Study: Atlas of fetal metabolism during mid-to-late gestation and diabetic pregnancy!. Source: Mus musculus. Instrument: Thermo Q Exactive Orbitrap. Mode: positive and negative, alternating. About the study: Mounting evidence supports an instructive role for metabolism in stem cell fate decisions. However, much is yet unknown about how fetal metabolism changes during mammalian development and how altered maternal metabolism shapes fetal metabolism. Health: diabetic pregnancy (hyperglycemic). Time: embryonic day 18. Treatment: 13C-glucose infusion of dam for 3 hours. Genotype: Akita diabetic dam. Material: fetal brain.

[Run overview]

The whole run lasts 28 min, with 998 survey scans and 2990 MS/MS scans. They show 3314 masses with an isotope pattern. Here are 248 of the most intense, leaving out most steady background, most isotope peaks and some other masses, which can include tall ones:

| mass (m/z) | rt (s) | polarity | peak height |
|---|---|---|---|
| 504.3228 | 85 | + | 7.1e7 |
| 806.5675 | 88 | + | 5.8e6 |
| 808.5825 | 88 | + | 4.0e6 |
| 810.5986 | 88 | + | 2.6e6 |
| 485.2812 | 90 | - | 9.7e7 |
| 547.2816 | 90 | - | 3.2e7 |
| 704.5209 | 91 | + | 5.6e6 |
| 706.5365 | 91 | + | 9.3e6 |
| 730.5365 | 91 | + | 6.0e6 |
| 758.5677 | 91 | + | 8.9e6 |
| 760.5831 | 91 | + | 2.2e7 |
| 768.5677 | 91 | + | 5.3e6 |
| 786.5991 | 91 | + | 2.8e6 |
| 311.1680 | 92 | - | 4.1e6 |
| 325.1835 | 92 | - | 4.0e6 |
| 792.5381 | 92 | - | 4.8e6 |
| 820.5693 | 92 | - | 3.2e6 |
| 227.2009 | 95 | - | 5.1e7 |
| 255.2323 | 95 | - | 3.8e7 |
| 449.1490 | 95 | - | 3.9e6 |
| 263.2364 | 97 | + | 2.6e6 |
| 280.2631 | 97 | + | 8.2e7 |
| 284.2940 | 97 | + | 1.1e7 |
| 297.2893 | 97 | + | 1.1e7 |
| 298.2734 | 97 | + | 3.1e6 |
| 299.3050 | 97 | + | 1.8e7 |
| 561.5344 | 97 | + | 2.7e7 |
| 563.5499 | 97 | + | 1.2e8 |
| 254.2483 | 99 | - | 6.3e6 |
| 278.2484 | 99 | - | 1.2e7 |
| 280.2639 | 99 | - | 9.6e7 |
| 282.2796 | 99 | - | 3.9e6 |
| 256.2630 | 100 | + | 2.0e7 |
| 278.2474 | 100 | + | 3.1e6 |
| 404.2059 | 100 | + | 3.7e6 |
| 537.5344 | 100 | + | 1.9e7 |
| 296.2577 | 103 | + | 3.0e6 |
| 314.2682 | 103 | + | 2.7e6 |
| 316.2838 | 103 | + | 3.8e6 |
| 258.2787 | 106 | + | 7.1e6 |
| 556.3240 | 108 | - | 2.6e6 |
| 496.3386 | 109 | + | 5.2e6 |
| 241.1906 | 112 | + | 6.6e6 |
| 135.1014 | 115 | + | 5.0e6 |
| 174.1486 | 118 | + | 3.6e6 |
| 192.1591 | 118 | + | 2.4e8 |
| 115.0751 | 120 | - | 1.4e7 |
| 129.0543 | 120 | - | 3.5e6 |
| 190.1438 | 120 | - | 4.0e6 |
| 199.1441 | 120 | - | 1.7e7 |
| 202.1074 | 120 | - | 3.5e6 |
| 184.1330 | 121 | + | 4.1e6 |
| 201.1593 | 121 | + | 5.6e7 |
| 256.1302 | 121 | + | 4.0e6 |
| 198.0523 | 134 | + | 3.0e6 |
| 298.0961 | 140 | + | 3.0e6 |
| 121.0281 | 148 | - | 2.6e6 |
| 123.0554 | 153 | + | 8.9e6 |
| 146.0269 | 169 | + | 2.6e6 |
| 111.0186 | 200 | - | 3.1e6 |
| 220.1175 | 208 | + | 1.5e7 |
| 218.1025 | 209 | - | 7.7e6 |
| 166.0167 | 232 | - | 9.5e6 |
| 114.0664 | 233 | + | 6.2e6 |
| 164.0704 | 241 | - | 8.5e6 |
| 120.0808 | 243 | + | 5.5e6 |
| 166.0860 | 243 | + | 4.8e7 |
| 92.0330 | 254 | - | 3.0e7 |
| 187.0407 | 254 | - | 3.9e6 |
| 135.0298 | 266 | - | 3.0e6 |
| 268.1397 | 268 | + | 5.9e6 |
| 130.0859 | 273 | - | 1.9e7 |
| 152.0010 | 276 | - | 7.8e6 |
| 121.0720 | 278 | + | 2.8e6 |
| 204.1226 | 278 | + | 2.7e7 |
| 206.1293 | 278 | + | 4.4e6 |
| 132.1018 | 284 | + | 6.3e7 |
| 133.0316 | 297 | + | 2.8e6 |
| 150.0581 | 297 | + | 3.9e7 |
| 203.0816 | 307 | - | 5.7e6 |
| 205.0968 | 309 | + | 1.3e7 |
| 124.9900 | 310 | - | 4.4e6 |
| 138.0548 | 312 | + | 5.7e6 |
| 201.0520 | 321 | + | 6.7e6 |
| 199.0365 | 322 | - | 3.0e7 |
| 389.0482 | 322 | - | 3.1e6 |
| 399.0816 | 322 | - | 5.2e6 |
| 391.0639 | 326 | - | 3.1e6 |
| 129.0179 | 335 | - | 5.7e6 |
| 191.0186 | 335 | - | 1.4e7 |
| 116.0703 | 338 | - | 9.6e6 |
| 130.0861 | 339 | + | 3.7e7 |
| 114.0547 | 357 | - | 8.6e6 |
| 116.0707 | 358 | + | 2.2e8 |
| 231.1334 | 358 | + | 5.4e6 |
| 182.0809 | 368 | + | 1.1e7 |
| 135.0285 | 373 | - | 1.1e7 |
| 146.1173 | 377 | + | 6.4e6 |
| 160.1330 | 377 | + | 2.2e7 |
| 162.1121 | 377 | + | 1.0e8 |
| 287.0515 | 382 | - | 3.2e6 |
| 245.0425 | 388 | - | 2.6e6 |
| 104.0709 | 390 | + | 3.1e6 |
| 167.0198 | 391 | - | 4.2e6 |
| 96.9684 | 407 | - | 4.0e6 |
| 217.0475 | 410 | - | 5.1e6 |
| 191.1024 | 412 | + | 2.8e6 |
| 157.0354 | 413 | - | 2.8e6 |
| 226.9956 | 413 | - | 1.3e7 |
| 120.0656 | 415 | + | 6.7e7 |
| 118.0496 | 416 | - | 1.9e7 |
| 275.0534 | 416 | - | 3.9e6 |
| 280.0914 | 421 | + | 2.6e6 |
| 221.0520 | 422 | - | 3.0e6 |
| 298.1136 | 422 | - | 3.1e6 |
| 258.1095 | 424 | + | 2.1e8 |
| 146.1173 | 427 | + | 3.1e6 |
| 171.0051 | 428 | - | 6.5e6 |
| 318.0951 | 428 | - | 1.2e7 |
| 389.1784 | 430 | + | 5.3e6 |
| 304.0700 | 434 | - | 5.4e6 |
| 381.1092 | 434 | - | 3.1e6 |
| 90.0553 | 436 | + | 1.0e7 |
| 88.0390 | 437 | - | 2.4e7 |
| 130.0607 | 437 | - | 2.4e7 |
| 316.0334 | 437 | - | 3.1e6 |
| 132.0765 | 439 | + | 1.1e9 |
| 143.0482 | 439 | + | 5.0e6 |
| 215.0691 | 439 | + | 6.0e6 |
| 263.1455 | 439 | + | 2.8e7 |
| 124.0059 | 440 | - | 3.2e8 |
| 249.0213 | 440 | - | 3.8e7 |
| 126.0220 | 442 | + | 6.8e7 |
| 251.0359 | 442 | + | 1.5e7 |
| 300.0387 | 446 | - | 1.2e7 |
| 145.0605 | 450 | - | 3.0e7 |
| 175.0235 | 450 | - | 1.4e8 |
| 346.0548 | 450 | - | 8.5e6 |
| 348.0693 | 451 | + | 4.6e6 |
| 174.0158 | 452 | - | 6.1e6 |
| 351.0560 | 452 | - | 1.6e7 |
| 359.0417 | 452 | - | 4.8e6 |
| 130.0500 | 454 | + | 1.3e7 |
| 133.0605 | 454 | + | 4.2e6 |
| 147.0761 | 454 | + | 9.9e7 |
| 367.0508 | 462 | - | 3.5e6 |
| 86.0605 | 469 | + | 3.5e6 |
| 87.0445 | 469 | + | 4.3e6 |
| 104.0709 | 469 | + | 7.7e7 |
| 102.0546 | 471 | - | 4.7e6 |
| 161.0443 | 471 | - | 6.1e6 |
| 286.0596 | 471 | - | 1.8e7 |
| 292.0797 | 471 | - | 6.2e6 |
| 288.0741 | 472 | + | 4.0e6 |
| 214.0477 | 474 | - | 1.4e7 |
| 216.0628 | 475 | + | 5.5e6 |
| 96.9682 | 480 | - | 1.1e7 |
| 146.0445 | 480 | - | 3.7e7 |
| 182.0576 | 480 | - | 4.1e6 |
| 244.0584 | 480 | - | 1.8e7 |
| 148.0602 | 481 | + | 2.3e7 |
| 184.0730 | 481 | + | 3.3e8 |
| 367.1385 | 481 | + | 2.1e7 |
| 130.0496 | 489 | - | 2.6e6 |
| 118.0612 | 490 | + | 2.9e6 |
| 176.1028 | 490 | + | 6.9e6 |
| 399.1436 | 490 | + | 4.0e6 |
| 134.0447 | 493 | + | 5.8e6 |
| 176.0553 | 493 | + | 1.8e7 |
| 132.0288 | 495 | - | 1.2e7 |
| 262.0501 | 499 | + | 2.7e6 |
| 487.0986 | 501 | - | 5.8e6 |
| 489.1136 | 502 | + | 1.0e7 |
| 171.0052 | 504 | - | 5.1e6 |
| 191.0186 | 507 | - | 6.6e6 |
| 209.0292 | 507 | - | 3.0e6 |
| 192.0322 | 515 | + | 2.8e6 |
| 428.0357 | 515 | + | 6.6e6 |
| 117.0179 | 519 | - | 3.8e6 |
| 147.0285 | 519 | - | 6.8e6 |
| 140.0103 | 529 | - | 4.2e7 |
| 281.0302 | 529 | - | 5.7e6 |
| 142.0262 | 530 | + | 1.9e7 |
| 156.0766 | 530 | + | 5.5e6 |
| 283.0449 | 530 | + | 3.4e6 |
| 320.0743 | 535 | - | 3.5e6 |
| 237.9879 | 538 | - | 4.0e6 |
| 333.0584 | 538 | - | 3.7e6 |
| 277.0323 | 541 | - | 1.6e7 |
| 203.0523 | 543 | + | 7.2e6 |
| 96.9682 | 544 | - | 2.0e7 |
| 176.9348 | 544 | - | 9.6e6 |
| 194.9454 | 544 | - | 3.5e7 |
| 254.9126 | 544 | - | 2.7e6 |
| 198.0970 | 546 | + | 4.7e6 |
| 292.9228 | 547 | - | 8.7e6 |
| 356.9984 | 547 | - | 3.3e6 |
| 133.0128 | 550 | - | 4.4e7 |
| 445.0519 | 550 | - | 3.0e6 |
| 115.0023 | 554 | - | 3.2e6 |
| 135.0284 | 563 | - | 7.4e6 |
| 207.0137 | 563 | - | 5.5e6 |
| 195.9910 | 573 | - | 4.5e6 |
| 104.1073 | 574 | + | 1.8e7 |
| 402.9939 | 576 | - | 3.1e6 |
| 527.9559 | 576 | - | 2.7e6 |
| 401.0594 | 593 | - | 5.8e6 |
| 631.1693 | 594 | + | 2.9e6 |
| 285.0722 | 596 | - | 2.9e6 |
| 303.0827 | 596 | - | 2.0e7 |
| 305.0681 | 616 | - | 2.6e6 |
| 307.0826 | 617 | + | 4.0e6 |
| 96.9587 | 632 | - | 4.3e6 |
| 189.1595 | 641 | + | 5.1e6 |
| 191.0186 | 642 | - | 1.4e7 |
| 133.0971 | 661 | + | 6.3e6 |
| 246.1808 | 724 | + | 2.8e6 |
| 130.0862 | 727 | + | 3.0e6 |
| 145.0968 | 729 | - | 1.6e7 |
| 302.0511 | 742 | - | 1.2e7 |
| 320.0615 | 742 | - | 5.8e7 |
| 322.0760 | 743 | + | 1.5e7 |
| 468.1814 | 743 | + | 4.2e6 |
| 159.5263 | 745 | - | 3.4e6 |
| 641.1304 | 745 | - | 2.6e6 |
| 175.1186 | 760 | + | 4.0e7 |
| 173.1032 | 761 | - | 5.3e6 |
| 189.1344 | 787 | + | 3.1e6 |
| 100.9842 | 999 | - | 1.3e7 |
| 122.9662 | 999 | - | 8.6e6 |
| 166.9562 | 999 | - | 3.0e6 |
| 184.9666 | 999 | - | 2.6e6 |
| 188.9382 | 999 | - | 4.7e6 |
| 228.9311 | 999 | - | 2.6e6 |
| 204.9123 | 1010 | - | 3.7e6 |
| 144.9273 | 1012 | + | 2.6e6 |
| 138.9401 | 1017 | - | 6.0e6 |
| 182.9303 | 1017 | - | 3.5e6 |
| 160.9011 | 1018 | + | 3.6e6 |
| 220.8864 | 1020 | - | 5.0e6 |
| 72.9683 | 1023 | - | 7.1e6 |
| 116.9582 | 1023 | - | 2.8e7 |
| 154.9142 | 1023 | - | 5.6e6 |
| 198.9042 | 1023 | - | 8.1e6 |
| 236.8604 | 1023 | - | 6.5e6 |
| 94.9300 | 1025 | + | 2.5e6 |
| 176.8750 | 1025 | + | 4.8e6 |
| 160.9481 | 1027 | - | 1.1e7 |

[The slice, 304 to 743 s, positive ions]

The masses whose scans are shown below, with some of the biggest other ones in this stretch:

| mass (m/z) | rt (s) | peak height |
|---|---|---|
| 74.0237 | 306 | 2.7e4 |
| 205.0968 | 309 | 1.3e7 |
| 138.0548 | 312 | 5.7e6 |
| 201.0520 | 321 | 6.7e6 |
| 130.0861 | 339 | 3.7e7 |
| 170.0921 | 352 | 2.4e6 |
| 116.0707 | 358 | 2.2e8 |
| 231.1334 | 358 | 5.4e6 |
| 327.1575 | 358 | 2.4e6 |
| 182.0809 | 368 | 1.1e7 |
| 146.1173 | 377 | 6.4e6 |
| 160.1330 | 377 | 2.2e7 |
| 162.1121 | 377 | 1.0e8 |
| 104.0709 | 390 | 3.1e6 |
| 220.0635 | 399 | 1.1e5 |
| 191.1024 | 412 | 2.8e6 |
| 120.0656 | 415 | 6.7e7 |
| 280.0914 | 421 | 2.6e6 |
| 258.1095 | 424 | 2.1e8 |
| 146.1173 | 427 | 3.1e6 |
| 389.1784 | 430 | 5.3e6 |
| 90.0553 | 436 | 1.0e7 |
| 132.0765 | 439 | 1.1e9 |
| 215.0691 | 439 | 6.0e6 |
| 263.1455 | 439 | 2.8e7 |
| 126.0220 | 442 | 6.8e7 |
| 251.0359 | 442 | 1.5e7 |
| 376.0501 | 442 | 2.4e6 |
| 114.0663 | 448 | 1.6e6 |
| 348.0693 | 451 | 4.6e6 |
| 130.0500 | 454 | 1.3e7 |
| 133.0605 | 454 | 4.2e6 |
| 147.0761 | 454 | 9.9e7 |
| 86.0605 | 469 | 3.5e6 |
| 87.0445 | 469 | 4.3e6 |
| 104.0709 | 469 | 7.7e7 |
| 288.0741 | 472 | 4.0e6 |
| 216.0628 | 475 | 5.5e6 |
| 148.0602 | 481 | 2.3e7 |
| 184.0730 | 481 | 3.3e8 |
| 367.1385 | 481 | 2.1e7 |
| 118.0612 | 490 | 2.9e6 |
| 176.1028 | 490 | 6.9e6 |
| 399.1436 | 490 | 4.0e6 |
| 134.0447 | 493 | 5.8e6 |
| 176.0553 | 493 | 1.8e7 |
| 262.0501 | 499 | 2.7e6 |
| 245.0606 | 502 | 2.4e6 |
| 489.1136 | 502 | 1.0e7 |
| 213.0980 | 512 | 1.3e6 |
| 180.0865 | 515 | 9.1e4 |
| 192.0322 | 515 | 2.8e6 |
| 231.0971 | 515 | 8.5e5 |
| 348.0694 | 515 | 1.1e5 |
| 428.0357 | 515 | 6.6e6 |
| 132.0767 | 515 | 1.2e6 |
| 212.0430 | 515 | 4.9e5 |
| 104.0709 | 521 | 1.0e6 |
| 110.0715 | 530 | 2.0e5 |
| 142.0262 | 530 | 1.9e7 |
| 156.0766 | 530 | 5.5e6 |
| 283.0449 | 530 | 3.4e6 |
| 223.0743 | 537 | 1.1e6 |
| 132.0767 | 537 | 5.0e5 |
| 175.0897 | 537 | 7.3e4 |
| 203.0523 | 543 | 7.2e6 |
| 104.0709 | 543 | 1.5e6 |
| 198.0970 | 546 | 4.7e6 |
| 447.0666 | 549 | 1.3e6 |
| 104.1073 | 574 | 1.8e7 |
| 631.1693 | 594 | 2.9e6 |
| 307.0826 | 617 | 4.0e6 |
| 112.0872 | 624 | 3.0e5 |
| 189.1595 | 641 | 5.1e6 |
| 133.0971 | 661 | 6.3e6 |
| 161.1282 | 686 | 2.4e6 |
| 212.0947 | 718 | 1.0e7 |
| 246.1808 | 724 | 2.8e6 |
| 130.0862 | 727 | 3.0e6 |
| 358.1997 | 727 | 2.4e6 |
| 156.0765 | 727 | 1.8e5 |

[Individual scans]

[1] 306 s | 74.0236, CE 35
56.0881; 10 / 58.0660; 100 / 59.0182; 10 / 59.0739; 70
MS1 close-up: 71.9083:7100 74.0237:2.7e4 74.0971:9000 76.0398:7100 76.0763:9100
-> Ion formula C2H4NO2+; adduct and structure open. Possibly formed in the source. Some main peaks are unassigned, so the spectrum may be mixed.

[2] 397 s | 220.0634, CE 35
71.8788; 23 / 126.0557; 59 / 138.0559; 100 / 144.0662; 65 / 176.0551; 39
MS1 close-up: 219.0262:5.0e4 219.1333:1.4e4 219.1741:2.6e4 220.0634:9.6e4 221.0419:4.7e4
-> Ranked ion formulas (unconfirmed): C8H14NO4S+ 0.79. The first would be C8H13NO4S as [M+H]+. If C8H14NO4S+: assigned ions: 144.0662 C6H10NO3+, 138.0559 C7H8NO2+, 126.0557 C6H8NO2+. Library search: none.

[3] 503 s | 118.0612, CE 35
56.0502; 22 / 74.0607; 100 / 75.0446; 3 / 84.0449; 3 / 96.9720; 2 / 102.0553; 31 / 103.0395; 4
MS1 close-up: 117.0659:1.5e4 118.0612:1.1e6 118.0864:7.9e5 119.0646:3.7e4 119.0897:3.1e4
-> Ion C3H8N3O2+, likely [M+H]+ of C3H7N3O2; structure open.

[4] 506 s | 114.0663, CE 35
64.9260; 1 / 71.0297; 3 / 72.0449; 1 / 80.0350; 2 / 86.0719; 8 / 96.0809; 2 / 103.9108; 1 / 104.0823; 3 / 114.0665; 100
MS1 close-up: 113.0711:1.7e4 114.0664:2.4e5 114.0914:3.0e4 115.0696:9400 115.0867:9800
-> Ion formula C4H8N3O+; adduct and structure open. A better scan would help confirm this.

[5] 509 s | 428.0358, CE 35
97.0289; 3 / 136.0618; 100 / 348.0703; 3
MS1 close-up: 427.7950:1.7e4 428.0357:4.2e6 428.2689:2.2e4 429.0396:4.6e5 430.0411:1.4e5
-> [M+H]+ of C10H15N5O10P2; best candidate, uncertain: Adenosine 5'-diphosphate, Nc1ncnc2c1ncn2C1OC(COP(=O)(O)OP(=O)(O)O)C(O)C1O. Confidence 0.69.
Ranked candidates for C10H15N5O10P2 [M+H]+: Adenosine 5'-diphosphate, Nc1ncnc2c1ncn2C1OC(COP(=O)(O)OP(=O)(O)O)C(O)C1O (69%); Adenosine 3',5'-diphosphate, Nc1ncnc2c1ncn2C1OC(COP(=O)(O)O)C(OP(=O)(O)O)C1O (5%); something else (26%)
Peaks: 136.0618 = C5H6N5+

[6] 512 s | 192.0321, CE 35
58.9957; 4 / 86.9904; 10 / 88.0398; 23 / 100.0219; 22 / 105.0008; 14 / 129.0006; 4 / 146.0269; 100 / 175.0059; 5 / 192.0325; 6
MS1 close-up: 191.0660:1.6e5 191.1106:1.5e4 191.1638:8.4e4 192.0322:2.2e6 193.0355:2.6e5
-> [M+H]+ of C6H9NO4S; best candidate, uncertain: 2-methyl-1,3-thiazolidine-2,4-dicarboxylic acid, CC1(C(=O)O)NC(C(=O)O)CS1. Confidence 0.50. Likely class: Carboxylic acids and derivatives.
Ranked candidates for C6H9NO4S [M+H]+: 2-methyl-1,3-thiazolidine-2,4-dicarboxylic acid, CC1(C(=O)O)NC(C(=O)O)CS1 (50%); 2-(carboxymethyl)-1,3-thiazolidine-4-carboxylic acid, O=C(O)CC1NC(C(=O)O)CS1 (8%); 2-methyl-1,3-thiazolidine-2,5-dicarboxylic acid, CC1(C(=O)O)NCC(C(=O)O)S1 (5%); thiomorpholine-3,5-dicarboxylic acid, O=C(O)C1CSCC(C(=O)O)N1 (4%); something else (33%)
Peaks: 86.9904 = C3H3OS+; 88.0398 = C3H6NO2+; 100.0219 = C4H6NS+; 105.0008 = C3H5O2S+; 129.0006 = C5H5O2S+; 146.0269 = C5H8NO2S+; 175.0059 = C6H7O4S+; 192.0325 = C6H10NO4S+ (precursor)

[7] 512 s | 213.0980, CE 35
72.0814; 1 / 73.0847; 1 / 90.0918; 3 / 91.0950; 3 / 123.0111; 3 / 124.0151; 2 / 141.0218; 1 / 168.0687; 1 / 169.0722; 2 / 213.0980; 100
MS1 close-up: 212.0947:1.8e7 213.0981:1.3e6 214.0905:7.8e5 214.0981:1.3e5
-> Ion formula C7H18NO4S+; adduct and structure open. What was isolated is the M+1 isotope of that ion. Confidence 0.98.

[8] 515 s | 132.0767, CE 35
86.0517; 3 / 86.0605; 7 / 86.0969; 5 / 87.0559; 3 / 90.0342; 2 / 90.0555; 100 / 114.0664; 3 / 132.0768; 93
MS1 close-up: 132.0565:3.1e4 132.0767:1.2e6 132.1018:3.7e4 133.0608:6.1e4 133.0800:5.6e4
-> [M+H]+ of C4H9N3O2; best candidate, uncertain: Creatine, CN(CC(=O)O)C(=N)N. Confidence 0.68. Likely class: Carboxylic acids and derivatives.
Ranked candidates for C4H9N3O2 [M+H]+: Creatine, CN(CC(=O)O)C(=N)N (68%); something else (32%)
Peaks: 90.0555 = C3H8NO2+; 132.0768 = C4H10N3O2+ (precursor)

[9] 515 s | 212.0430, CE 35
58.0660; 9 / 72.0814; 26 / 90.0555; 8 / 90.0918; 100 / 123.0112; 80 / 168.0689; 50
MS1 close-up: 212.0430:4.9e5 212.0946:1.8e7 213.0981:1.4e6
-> Best ion formula, uncertain: C4H11N3O5P+. The spectrum may be mixed.

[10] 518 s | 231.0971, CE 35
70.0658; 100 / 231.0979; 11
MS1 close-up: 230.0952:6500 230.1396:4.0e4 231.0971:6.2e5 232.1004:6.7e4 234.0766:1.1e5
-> [M+H]+ of C9H14N2O5; a weak lead is H-Pro-Asp-OH, O=C(O)CC(NC(=O)C1CCCN1)C(=O)O or something close to it. Confidence 0.53.
Peaks: 70.0658 = C4H8N+; 231.0979 = C9H15N2O5+ (precursor)

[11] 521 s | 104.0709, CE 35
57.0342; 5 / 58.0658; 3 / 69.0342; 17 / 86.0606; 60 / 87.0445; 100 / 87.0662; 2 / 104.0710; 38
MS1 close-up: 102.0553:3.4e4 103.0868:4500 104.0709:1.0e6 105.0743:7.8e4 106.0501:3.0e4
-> [M+H]+ of C4H9NO2, probably gamma-Aminobutyric acid, NCCCC(=O)O. Confidence 0.75.
Ranked candidates for C4H9NO2 [M+H]+: gamma-Aminobutyric acid, NCCCC(=O)O (75%); something else (25%)
Peaks: 57.0342 = C3H5O+; 69.0342 = C4H5O+; 86.0606 = C4H8NO+; 87.0445 = C4H7O2+; 104.0710 = C4H10NO2+ (precursor)

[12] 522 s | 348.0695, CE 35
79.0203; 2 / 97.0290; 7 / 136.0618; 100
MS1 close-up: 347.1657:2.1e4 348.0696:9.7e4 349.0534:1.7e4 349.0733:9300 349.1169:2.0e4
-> [M+H]+ of C10H14N5O7P, probably adenosine 5'-monophosphate, Nc1ncnc2c1ncn2C1OC(COP(=O)(O)O)C(O)C1O. Confidence 0.78. Likely class: Purine nucleotides.
Ranked candidates for C10H14N5O7P [M+H]+: adenosine 5'-monophosphate, Nc1ncnc2c1ncn2C1OC(COP(=O)(O)O)C(O)C1O (78%); 2'-Adenylic acid, Nc1ncnc2c1ncn2C1OC(CO)C(O)C1OP(=O)(O)O (4%); something else (18%)
Peaks: 97.0290 = C5H5O2+; 136.0618 = C5H6N5+ protonated adenine

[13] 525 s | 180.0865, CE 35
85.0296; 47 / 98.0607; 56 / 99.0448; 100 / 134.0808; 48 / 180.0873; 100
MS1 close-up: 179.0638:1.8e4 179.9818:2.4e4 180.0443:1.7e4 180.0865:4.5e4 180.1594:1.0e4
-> Ion formula C6H14NO5+; adduct and structure open. Confidence 1.00. The spectrum may be mixed.
Ranked candidates: Meglutol, CC(O)(CC(=O)O)CC(=O)O as [M+NH4]+ (27%); 4-amino-6-methyloxane-2,3,4,5-tetrol, CC1OC(O)C(O)C(N)(O)C1O as [M+H]+ (5%); 4-amino-5-[(1R)-1,2-dihydroxyethyl]oxolane-2,3-diol, NC1C(O)C(O)OC1C(O)CO as [M+H]+ (3%); something else (65%)
Peaks: 98.0607 = C5H8NO+; 99.0448 = C5H7O2+; 134.0808 = C5H12NO3+; 180.0873 = C6H14NO5+ (precursor)

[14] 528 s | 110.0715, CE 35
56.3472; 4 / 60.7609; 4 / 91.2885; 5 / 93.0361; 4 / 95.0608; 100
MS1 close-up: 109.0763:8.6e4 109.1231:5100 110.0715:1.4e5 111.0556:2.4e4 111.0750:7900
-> Best ion formula, uncertain: C5H8N3+. A better scan would help confirm this.

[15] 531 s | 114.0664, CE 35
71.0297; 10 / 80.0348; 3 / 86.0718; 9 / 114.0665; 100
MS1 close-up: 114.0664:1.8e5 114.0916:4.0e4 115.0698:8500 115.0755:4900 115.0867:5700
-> Ion C4H8N3O+, likely [M+H]+ of C4H7N3O; structure open.

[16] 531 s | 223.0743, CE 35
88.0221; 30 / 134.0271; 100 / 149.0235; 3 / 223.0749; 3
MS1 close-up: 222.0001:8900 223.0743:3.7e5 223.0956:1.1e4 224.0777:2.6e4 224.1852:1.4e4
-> [M+H]+ of C7H14N2O4S, probably Cystathionine, NC(CCSCC(N)C(=O)O)C(=O)O. Confidence 0.88. Likely class: Carboxylic acids and derivatives.
Ranked candidates for C7H14N2O4S [M+H]+: Cystathionine, NC(CCSCC(N)C(=O)O)C(=O)O (88%); something else (12%)
Peaks: 88.0221 = C3H6NS+; 134.0271 = C4H8NO2S+; 223.0749 = C7H15N2O4S+ (precursor)

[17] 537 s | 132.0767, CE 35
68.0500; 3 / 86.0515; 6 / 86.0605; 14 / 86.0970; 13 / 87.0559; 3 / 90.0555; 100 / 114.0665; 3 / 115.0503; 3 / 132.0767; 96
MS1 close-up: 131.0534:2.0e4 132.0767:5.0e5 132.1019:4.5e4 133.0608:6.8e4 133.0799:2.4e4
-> [M+H]+ of C4H9N3O2; best candidate, uncertain: Creatine, CN(CC(=O)O)C(=N)N. Confidence 0.68.
Ranked candidates for C4H9N3O2 [M+H]+: Creatine, CN(CC(=O)O)C(=N)N (68%); something else (32%)
Peaks: 90.0555 = C3H8NO2+; 132.0767 = C4H10N3O2+ (precursor)

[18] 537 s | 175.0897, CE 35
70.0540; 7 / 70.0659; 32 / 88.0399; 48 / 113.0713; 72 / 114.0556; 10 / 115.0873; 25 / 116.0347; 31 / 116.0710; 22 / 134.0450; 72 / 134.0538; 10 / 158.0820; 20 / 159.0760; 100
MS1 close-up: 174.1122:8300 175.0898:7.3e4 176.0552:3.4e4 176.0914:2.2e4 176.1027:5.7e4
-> Small ions: 115.0873 C5H11N2O+, 113.0713 C5H9N2O+, 70.0659 C4H8N+. Often a marker: 70.0659 (proline immonium); isomers are possible. Formula: undetermined. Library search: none.

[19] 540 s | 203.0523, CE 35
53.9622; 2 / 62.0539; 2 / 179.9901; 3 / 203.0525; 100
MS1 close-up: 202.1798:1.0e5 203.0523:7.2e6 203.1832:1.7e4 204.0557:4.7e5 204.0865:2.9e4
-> Best ion formula, uncertain: C6H12NaO6+. This ion alone may not settle the call.

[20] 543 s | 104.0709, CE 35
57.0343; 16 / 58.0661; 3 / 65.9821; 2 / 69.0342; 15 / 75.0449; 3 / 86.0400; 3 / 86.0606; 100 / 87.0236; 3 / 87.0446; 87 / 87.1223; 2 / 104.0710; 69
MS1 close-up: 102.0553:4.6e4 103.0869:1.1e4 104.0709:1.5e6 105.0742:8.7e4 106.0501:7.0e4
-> [M+H]+ of C4H9NO2, probably gamma-Aminobutyric acid, NCCCC(=O)O. Confidence 0.73.
Ranked candidates for C4H9NO2 [M+H]+: gamma-Aminobutyric acid, NCCCC(=O)O (73%); something else (27%)
Peaks: 57.0343 = C3H5O+; 69.0342 = C4H5O+; 86.0606 = C4H8NO+; 87.0446 = C4H7O2+; 104.0710 = C4H10NO2+ (precursor)

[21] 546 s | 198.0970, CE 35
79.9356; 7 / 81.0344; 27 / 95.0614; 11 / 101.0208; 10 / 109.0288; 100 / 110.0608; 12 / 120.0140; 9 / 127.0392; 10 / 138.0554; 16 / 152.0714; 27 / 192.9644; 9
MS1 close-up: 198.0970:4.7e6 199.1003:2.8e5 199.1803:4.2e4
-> [M+NH4]+ of C6H12O6; probably myo-Inositol, OC1C(O)C(O)C(O)C(O)C1O or a near isomer. Confidence 0.85.
Peaks: 81.0344 = C5H5O+; 109.0288 = C6H5O2+; 127.0392 = C6H7O3+

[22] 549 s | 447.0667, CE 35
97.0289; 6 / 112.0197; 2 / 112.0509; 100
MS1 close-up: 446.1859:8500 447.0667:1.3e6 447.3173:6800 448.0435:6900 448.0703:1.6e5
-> [M+H]+ of C11H20N4O11P2; probably Cdp-ethanolamine, NCCOP(=O)(O)OP(=O)(O)OCC1OC(n2ccc(N)nc2=O)C(O)C1O or a near isomer. Confidence 0.83. Likely class: Pyrimidine nucleotides.
Ranked candidates for C11H20N4O11P2 [M+H]+: Cdp-ethanolamine, NCCOP(=O)(O)OP(=O)(O)OCC1OC(n2ccc(N)nc2=O)C(O)C1O (50%); NCCOP(=O)(OCC1OC(n2ccc(N)nc2=O)C(O)C1O)OP(=O)(O)O (4%); something else (46%)
Peaks: 97.0289 = C5H5O2+; 112.0509 = C4H6N3O+

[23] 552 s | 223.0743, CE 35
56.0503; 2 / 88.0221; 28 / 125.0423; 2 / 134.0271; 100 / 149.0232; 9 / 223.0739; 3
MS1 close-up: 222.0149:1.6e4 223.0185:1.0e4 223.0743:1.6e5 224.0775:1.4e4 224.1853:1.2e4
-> [M+H]+ of C7H14N2O4S, probably Cystathionine, NC(CCSCC(N)C(=O)O)C(=O)O. Confidence 0.87. Likely class: Carboxylic acids and derivatives.
Ranked candidates for C7H14N2O4S [M+H]+: Cystathionine, NC(CCSCC(N)C(=O)O)C(=O)O (87%); something else (13%)
Peaks: 88.0221 = C3H6NS+; 134.0271 = C4H8NO2S+; 223.0739 = C7H15N2O4S+ (precursor)

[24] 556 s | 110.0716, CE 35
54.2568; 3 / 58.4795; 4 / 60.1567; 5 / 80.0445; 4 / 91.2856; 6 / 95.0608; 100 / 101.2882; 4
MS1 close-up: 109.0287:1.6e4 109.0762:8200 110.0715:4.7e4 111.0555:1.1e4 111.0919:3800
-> Best ion formula, uncertain: C5H8N3+. A better scan would help confirm this.

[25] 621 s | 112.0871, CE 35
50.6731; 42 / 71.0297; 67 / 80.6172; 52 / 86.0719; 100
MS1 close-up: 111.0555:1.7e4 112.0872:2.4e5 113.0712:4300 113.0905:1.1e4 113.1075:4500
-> Ion formula C5H10N3+; adduct and structure open. A better scan would help confirm this. Some main peaks are unassigned, so the spectrum may be mixed.

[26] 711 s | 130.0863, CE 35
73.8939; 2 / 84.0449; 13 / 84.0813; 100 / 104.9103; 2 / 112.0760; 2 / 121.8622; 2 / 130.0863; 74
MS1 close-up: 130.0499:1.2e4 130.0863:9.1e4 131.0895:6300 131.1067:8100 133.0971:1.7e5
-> Ion C6H12NO2+, likely [M+H]+ of C6H11NO2; structure open. Confidence 0.97. Likely class: Carboxylic acids and derivatives.
Ranked candidates for C6H11NO2 [M+H]+: Pipecolic acid, O=C(O)C1CCCCN1 (30%); something else (70%)
Peaks: 84.0449 = C4H6NO+; 84.0813 = C5H10N+; 130.0863 = C6H12NO2+ (precursor)

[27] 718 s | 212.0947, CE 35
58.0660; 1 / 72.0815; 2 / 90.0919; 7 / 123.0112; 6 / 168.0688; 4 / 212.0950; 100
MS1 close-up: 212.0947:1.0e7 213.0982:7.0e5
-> Ion formula C7H18NO4S+; adduct and structure open. Confidence 1.00.
Peaks: 58.0660 = C3H8N+; 72.0815 = C4H10N+; 90.0919 = C4H12NO+; 123.0112 = C3H7O3S+; 168.0688 = C5H14NO3S+; 212.0950 = C7H18NO4S+ (precursor)

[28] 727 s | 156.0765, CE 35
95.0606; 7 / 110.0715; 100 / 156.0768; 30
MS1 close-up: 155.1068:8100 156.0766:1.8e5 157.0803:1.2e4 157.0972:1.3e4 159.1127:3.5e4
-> C6H9N3O2, seen as [M+H]+; assigned to histidine, NC(Cc1c[nH]cn1)C(=O)O. Confidence 0.91. Likely class: Carboxylic acids and derivatives.
Ranked candidates for C6H9N3O2 [M+H]+: histidine, NC(Cc1c[nH]cn1)C(=O)O (91%); something else (9%)
Peaks: 95.0606 = C5H7N2+; 110.0715 = C5H8N3+ histidine immonium; 156.0768 = C6H10N3O2+ (precursor)

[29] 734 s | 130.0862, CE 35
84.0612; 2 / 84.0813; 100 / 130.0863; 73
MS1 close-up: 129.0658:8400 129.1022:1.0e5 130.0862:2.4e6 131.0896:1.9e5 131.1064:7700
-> Ion C6H12NO2+, likely [M+H]+ of C6H11NO2; structure open. Confidence 0.97. Likely class: Carboxylic acids and derivatives.
Ranked candidates for C6H11NO2 [M+H]+: Pipecolic acid, O=C(O)C1CCCCN1 (9%); 5-methylpyrrolidine-2-carboxylic acid, CC1CCC(C(=O)O)N1 (6%); 4-Methyl-2-pyroolidine carboxylic acid, CC1CNC(C(=O)O)C1 (5%); something else (80%)
Peaks: 84.0813 = C5H10N+; 130.0863 = C6H12NO2+ (precursor)

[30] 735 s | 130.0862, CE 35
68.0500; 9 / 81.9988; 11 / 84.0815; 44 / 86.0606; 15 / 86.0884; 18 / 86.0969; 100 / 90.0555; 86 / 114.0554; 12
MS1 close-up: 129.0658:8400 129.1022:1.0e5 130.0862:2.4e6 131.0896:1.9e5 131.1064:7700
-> Ion formula C6H12NO2+; adduct and structure open. Confidence 1.00.
Peaks: 68.0500 = C4H6N+; 84.0815 = C5H10N+; 86.0606 = C4H8NO+; 86.0969 = C5H12N+; 90.0555 = C3H8NO2+; 114.0554 = C5H8NO2+

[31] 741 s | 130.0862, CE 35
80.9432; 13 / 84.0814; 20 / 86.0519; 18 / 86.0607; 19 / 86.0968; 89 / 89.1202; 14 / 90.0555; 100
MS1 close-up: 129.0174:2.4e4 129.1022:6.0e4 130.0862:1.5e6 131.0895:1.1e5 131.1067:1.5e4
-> Ion formula C6H12NO2+; adduct and structure open. Confidence 1.00.
Peaks: 84.0814 = C5H10N+; 86.0607 = C4H8NO+; 86.0968 = C5H12N+; 90.0555 = C3H8NO2+

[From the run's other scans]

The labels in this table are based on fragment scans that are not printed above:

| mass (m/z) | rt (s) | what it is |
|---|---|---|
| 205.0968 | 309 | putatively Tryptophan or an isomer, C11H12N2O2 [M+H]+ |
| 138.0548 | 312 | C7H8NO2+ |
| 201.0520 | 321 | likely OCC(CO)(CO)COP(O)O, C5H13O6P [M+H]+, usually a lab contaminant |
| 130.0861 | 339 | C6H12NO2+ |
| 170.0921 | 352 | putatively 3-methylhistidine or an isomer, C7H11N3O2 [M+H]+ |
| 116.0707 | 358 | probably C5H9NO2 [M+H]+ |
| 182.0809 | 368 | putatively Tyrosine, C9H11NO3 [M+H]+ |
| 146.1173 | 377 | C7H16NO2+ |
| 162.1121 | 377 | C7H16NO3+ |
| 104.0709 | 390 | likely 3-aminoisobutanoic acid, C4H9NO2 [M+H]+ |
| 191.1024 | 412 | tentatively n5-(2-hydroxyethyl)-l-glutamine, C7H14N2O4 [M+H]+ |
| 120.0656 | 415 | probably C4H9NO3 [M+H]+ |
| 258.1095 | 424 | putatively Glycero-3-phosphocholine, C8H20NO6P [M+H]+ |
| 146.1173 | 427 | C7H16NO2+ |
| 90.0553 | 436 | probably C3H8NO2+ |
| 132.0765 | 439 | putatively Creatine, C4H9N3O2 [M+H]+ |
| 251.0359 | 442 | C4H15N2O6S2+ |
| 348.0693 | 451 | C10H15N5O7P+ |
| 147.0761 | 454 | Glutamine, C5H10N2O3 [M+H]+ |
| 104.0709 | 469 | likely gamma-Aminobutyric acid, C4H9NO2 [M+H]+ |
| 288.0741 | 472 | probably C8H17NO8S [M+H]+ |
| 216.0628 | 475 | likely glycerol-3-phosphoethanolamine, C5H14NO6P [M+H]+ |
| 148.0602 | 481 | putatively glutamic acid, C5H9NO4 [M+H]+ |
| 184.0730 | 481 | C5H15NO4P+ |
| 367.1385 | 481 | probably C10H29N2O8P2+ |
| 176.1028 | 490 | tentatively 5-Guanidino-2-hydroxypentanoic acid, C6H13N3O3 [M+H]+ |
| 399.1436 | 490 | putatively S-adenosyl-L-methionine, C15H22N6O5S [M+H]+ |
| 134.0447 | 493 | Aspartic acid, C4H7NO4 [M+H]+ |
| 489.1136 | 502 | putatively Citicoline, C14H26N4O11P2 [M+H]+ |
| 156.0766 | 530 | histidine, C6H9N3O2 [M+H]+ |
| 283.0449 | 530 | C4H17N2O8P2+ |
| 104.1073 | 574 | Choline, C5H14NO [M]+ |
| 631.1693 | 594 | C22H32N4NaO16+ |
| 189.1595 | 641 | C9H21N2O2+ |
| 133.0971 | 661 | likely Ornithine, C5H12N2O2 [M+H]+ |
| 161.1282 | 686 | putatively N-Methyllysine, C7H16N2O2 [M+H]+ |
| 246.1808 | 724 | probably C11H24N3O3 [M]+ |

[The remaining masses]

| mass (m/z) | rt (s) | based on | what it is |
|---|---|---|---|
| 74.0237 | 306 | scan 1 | probably C2H4NO2+ (the spectrum may be mixed) |
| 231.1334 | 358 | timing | probably [2M+H]+ of the molecule that gives 116.0707 (C5H9NO2) |
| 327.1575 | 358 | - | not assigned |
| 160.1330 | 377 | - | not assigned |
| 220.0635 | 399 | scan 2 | not assigned |
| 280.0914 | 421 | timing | probably [M+Na]+ of the molecule that gives 258.1095 (putatively Glycero-3-phosphocholine) |
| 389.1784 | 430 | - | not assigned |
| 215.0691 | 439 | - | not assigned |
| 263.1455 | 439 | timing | probably [2M+H]+ of the molecule that gives 132.0765 (putatively Creatine) |
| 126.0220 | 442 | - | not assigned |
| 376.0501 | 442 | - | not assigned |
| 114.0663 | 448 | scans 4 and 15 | probably C4H7N3O [M+H]+ |
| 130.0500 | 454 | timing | probably [M+H-NH3]+ of the molecule that gives 147.0761 (Glutamine) |
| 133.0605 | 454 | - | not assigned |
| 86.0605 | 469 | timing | probably [M+H-H2O]+ of the molecule that gives 104.0709 (likely gamma-Aminobutyric acid) |
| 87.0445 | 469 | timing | probably [M+H-NH3]+ of the molecule that gives 104.0709 (likely gamma-Aminobutyric acid) |
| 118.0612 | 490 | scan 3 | probably C3H7N3O2 [M+H]+ |
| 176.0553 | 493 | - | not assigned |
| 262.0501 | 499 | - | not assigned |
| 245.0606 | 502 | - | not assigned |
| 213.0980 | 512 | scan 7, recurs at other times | perhaps an isotope peak of C7H18NO4S+ (perhaps background, or a peak's tail) |
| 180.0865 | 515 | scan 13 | C6H14NO5+ (the spectrum may be mixed) |
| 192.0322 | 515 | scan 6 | tentatively 2-methyl-1,3-thiazolidine-2,4-dicarboxylic acid, C6H9NO4S [M+H]+ |
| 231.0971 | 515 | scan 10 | tentatively H-Pro-Asp-OH or an isomer, C9H14N2O5 [M+H]+ |
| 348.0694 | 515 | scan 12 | likely adenosine 5'-monophosphate, C10H14N5O7P [M+H]+ |
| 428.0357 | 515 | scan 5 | tentatively Adenosine 5'-diphosphate, C10H15N5O10P2 [M+H]+ |
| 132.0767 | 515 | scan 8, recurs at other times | tentatively Creatine, C4H9N3O2 [M+H]+ (perhaps background, or a peak's tail) |
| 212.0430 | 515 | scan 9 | tentatively C4H11N3O5P+ (the spectrum may be mixed) |
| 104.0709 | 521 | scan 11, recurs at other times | likely gamma-Aminobutyric acid, C4H9NO2 [M+H]+ (perhaps background, or a peak's tail) |
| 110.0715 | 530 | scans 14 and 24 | tentatively C5H8N3+ |
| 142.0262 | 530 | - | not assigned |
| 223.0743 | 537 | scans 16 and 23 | likely Cystathionine, C7H14N2O4S [M+H]+ |
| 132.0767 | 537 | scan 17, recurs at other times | tentatively Creatine, C4H9N3O2 [M+H]+ (perhaps background, or a peak's tail) |
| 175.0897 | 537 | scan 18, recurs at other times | not assigned (perhaps background, or a peak's tail) |
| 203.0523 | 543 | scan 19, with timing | probably [M+Na]+ of the molecule that gives 198.0970 (likely myo-Inositol or an isomer) |
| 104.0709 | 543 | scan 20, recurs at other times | likely gamma-Aminobutyric acid, C4H9NO2 [M+H]+ (perhaps background, or a peak's tail) |
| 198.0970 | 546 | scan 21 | likely myo-Inositol or an isomer, C6H12O6 [M+NH4]+ |
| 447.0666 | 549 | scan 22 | likely Cdp-ethanolamine or an isomer, C11H20N4O11P2 [M+H]+ |
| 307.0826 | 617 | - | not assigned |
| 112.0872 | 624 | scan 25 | probably C5H10N3+ (the spectrum may be mixed) |
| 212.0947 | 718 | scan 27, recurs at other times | C7H18NO4S+ (perhaps background, or a peak's tail) |
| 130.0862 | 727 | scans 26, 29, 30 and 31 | probably C6H11NO2 [M+H]+ |
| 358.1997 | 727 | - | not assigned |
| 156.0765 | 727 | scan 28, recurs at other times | histidine, C6H9N3O2 [M+H]+ (perhaps background, or a peak's tail) |

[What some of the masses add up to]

- At 358 s, 2 masses probably come from one molecule, C5H9NO2: 116.0707 [M+H]+ and 231.1334 [2M+H]+.
- At 424 s, 2 masses probably come from one molecule, putatively Glycero-3-phosphocholine (C8H20NO6P): 258.1095 [M+H]+ and 280.0914 [M+Na]+.
- At 439 s, 2 masses probably come from one molecule, putatively Creatine (C4H9N3O2): 132.0765 [M+H]+ and 263.1455 [2M+H]+.
- At 454 s, 2 masses probably come from one molecule, Glutamine (C5H10N2O3): 147.0761 [M+H]+ and 130.0500 [M+H-NH3]+.
- At 469 s, 3 masses probably come from one molecule, likely gamma-Aminobutyric acid (C4H9NO2): 104.0709 [M+H]+, 86.0605 [M+H-H2O]+ and 87.0445 [M+H-NH3]+.
- At 546 s, 2 masses probably come from one molecule, likely myo-Inositol or an isomer (C6H12O6): 198.0970 [M+NH4]+ and 203.0523 [M+Na]+.